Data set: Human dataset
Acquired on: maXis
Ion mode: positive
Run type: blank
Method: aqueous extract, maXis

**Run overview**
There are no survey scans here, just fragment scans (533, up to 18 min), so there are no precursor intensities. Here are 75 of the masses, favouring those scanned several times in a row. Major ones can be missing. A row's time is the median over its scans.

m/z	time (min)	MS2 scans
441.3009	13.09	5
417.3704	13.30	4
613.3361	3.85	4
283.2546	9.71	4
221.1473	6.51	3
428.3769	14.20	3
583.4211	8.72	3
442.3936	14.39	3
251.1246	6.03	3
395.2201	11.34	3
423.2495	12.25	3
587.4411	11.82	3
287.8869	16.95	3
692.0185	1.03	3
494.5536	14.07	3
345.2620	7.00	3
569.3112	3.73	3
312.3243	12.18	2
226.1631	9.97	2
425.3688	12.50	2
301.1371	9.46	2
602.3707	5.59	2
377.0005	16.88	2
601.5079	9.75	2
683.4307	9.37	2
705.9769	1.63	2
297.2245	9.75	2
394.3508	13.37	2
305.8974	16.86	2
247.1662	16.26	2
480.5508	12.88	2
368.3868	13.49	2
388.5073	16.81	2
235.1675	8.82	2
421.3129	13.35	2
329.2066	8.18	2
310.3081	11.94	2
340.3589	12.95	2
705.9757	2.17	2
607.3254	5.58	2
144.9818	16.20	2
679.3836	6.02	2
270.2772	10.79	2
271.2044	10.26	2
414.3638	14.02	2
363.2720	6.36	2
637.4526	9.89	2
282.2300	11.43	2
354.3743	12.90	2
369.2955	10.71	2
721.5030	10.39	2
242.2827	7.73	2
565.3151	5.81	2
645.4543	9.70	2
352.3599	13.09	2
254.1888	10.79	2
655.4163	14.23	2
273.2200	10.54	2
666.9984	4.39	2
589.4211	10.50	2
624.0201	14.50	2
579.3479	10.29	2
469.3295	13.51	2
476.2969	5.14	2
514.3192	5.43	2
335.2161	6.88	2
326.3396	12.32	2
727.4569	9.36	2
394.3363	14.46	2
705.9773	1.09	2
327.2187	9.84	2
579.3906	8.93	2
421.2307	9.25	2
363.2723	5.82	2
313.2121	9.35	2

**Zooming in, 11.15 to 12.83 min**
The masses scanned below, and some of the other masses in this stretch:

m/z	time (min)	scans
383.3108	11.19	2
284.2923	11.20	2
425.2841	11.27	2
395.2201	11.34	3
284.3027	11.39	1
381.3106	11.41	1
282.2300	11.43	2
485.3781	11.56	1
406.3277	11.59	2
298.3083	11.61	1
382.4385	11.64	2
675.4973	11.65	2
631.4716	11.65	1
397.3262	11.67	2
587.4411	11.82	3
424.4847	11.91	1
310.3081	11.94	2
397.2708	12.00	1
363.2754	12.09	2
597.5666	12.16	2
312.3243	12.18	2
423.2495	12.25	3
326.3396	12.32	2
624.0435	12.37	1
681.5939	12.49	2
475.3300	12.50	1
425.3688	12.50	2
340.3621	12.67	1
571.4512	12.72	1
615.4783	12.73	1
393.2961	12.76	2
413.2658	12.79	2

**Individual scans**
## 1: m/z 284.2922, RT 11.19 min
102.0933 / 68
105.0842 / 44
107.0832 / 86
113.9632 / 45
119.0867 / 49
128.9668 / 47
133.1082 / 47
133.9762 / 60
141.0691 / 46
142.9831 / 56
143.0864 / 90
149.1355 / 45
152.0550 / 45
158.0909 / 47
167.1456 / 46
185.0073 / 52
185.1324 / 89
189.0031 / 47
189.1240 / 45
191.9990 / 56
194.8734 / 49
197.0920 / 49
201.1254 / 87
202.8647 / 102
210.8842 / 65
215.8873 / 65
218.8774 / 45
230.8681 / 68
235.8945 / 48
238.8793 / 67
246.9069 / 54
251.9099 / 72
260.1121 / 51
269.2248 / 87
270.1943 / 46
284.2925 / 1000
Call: Best ion formula, uncertain: C18H38NO+. A better scan would help confirm this.

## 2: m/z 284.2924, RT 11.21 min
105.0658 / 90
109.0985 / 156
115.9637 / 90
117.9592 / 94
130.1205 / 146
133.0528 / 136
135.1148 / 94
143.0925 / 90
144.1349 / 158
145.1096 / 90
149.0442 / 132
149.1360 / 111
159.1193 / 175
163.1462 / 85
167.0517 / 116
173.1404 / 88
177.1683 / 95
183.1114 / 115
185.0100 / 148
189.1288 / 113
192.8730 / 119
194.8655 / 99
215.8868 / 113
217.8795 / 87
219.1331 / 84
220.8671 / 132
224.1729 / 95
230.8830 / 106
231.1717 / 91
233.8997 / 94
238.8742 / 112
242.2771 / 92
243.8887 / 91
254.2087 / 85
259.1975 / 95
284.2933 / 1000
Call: Best ion formula, uncertain: C18H38NO+. A better scan would help confirm this. Some main peaks are unassigned, so the spectrum may be mixed.

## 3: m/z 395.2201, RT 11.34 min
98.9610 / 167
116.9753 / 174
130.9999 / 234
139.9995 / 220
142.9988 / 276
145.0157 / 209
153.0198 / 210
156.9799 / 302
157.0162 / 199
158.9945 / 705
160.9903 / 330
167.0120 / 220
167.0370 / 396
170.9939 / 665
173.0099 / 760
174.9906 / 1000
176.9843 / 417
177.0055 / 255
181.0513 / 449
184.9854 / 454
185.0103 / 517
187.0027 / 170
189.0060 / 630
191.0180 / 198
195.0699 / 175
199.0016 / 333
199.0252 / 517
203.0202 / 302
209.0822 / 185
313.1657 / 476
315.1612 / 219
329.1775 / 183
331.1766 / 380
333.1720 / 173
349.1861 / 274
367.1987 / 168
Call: Likely metal adduct ion. A better scan would help confirm this. Estimated probability 0.58.

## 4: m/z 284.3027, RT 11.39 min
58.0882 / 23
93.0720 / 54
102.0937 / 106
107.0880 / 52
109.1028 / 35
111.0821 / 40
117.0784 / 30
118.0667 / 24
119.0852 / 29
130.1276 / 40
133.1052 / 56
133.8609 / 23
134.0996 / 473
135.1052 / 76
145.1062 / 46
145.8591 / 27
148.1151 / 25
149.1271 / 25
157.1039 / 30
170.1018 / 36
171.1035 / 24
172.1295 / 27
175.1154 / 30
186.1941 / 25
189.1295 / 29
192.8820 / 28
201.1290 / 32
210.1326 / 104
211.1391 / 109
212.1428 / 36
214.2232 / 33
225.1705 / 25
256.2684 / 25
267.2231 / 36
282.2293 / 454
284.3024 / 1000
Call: Unassigned.

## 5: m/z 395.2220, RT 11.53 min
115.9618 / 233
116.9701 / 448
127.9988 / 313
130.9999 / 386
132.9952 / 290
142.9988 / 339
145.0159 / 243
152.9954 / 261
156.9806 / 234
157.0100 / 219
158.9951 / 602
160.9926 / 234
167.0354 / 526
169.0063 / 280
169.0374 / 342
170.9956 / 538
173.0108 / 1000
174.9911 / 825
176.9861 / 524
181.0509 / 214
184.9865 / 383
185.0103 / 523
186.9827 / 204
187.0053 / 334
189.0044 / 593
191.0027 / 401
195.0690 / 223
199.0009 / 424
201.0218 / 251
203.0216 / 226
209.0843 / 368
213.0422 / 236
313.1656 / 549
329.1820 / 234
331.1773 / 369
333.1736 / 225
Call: Likely metal adduct ion. A better scan would help confirm this. Estimated probability 0.65.

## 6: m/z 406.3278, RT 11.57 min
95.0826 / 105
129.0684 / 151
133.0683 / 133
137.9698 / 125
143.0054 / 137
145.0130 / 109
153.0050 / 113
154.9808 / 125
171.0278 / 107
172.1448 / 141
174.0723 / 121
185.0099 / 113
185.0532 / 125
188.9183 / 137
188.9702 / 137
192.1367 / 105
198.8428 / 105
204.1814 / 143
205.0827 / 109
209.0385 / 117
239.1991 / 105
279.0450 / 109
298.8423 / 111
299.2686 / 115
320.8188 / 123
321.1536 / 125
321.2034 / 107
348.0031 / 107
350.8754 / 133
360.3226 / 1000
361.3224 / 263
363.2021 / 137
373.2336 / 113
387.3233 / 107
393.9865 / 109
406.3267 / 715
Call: Mass differences fit CH2O2 to 360.3226. Candidate ion formulas, none certain: C25H44NO3+ 0.12.

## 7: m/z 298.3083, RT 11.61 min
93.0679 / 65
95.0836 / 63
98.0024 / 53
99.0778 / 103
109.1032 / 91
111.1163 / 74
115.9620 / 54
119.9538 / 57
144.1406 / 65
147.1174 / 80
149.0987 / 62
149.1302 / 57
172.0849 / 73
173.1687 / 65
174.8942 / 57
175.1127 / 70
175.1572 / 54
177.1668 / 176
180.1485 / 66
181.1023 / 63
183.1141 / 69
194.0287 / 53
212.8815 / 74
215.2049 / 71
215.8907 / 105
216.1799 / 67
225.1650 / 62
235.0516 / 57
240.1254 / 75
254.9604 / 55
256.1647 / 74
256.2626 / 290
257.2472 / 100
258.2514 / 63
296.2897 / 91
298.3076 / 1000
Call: Best ion formula, uncertain: C19H40NO+.

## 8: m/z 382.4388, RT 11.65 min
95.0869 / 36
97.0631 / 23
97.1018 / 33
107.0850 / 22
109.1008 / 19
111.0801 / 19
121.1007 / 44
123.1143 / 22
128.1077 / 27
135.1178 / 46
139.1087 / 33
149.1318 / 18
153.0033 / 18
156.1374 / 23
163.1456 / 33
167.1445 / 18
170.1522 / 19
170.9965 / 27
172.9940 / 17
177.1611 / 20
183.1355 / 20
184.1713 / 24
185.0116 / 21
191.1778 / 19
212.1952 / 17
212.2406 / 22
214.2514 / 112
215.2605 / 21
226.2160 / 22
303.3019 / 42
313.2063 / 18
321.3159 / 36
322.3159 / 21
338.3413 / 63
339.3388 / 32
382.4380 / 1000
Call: Best ion formula, uncertain: C26H56N+. A better scan would help confirm this.

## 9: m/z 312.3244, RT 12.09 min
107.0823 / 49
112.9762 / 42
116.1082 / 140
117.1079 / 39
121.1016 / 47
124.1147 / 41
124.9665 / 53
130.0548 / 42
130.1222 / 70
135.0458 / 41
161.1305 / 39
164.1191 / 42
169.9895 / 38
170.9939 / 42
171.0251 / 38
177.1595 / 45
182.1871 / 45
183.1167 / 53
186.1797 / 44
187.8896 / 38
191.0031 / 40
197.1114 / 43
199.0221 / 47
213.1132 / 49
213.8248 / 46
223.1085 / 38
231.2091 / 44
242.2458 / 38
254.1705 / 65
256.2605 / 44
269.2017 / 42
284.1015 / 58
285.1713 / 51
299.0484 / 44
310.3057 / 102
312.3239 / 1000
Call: Best ion formula, uncertain: C20H42NO+.

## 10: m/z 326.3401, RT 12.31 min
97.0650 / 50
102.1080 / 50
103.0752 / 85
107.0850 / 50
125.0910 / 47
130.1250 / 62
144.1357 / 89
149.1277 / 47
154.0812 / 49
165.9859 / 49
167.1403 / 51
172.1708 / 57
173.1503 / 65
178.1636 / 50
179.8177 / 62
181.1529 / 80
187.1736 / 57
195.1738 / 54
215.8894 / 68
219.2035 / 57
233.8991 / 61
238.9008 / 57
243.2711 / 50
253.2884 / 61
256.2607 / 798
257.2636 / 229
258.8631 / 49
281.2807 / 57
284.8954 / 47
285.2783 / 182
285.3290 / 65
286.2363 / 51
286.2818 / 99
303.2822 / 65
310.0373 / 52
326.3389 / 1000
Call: [M+H]+ of C21H43NO; probably amylamine-C16:0, CCCCCCCCCCCCCCCC(=O)NCCCCC or a near isomer. Estimated probability 0.74.
Annotated peaks:
- 97.0650 C6H9O+
- 107.0850 C8H11+
- 253.2884 C18H37+
- 256.2607 C16H34NO+
- 281.2807 C19H37O+
- 326.3389 C21H44NO+ (precursor)

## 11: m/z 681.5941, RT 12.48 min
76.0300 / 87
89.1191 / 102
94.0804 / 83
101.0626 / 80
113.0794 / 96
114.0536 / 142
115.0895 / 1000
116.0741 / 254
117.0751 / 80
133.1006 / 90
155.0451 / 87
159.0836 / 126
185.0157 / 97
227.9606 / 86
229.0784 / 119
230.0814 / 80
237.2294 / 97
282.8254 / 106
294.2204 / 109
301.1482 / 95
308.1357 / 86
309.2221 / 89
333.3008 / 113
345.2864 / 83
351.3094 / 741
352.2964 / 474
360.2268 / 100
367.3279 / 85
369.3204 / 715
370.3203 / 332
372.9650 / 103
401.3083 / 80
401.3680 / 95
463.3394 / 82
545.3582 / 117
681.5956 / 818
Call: Low-mass fragments fit 133.1006 C10H13+.

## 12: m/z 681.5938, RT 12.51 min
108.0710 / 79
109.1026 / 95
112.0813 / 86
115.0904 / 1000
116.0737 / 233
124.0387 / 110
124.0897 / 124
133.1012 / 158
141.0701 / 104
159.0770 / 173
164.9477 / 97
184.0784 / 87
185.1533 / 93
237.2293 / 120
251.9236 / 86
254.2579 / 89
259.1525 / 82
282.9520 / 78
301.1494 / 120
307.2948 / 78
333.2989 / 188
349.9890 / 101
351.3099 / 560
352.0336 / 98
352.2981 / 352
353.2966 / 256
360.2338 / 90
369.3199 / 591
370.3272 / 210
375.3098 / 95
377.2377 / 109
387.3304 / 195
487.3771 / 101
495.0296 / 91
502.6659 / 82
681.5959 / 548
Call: Low-mass fragments fit 141.0701 C11H9+, 133.1012 C10H13+.

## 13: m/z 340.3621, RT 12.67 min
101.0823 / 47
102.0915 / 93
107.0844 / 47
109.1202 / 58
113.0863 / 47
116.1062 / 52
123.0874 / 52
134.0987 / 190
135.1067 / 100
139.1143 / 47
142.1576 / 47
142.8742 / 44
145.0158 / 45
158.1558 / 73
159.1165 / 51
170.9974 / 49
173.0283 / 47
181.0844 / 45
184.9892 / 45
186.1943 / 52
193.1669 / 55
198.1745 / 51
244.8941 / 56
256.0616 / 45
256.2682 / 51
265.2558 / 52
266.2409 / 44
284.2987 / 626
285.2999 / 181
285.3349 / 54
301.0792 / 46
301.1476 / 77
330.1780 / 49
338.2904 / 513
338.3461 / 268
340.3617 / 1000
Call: Mass differences fit C4H8 to 284.2987.

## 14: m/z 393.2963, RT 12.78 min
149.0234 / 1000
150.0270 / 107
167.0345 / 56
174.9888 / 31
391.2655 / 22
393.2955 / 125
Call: C22H42NaO4+; most likely C22H42O4 as [M+Na]+. No structure assigned.

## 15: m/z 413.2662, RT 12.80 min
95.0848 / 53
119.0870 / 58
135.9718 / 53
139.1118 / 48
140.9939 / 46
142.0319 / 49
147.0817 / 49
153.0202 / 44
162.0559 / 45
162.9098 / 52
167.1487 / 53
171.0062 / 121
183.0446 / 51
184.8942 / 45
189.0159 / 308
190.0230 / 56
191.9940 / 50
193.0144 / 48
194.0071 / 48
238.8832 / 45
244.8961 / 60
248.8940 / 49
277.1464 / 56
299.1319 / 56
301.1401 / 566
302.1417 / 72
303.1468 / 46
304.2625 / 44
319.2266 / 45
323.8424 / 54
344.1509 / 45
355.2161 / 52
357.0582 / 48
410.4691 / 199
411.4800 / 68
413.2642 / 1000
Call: Tentatively Diisooctyl phthalate, CC(C)CCCCCOC(=O)c1ccccc1C(=O)OCCCCCC(C)C or a related isomer (C24H38O4, [M+Na]+). Estimated probability 0.52.
Annotated peaks:
- 95.0848 C7H11+
- 139.1118 C9H15O+
- 189.0159 C8H6NaO4+
- 301.1401 C16H22NaO4+
- 319.2266 C20H31O3+
- 413.2642 C24H38NaO4+ (precursor)

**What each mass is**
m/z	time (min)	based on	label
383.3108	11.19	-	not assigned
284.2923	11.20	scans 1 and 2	tentatively C18H38NO+
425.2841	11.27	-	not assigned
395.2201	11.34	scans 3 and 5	probably a metal adduct ion
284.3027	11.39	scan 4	not assigned
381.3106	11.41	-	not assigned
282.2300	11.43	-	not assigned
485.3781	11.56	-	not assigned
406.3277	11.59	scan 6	not assigned
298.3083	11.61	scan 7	tentatively C19H40NO+
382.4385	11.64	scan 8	tentatively C26H56N+
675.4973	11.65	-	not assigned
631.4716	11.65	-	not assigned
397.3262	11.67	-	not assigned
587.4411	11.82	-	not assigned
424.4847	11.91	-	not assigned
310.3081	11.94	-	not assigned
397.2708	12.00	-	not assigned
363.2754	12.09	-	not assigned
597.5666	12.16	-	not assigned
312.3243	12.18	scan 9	tentatively C20H42NO+
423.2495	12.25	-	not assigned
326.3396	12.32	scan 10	likely amylamine-C16:0 or an isomer, C21H43NO [M+H]+, usually a lab contaminant
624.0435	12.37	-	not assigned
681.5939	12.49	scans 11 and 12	not assigned
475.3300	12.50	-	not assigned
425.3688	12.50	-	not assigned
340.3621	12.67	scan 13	not assigned
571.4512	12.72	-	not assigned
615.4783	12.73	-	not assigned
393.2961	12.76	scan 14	probably C22H42O4 [M+Na]+
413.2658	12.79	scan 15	tentatively Diisooctyl phthalate or an isomer, C24H38O4 [M+Na]+, usually a lab contaminant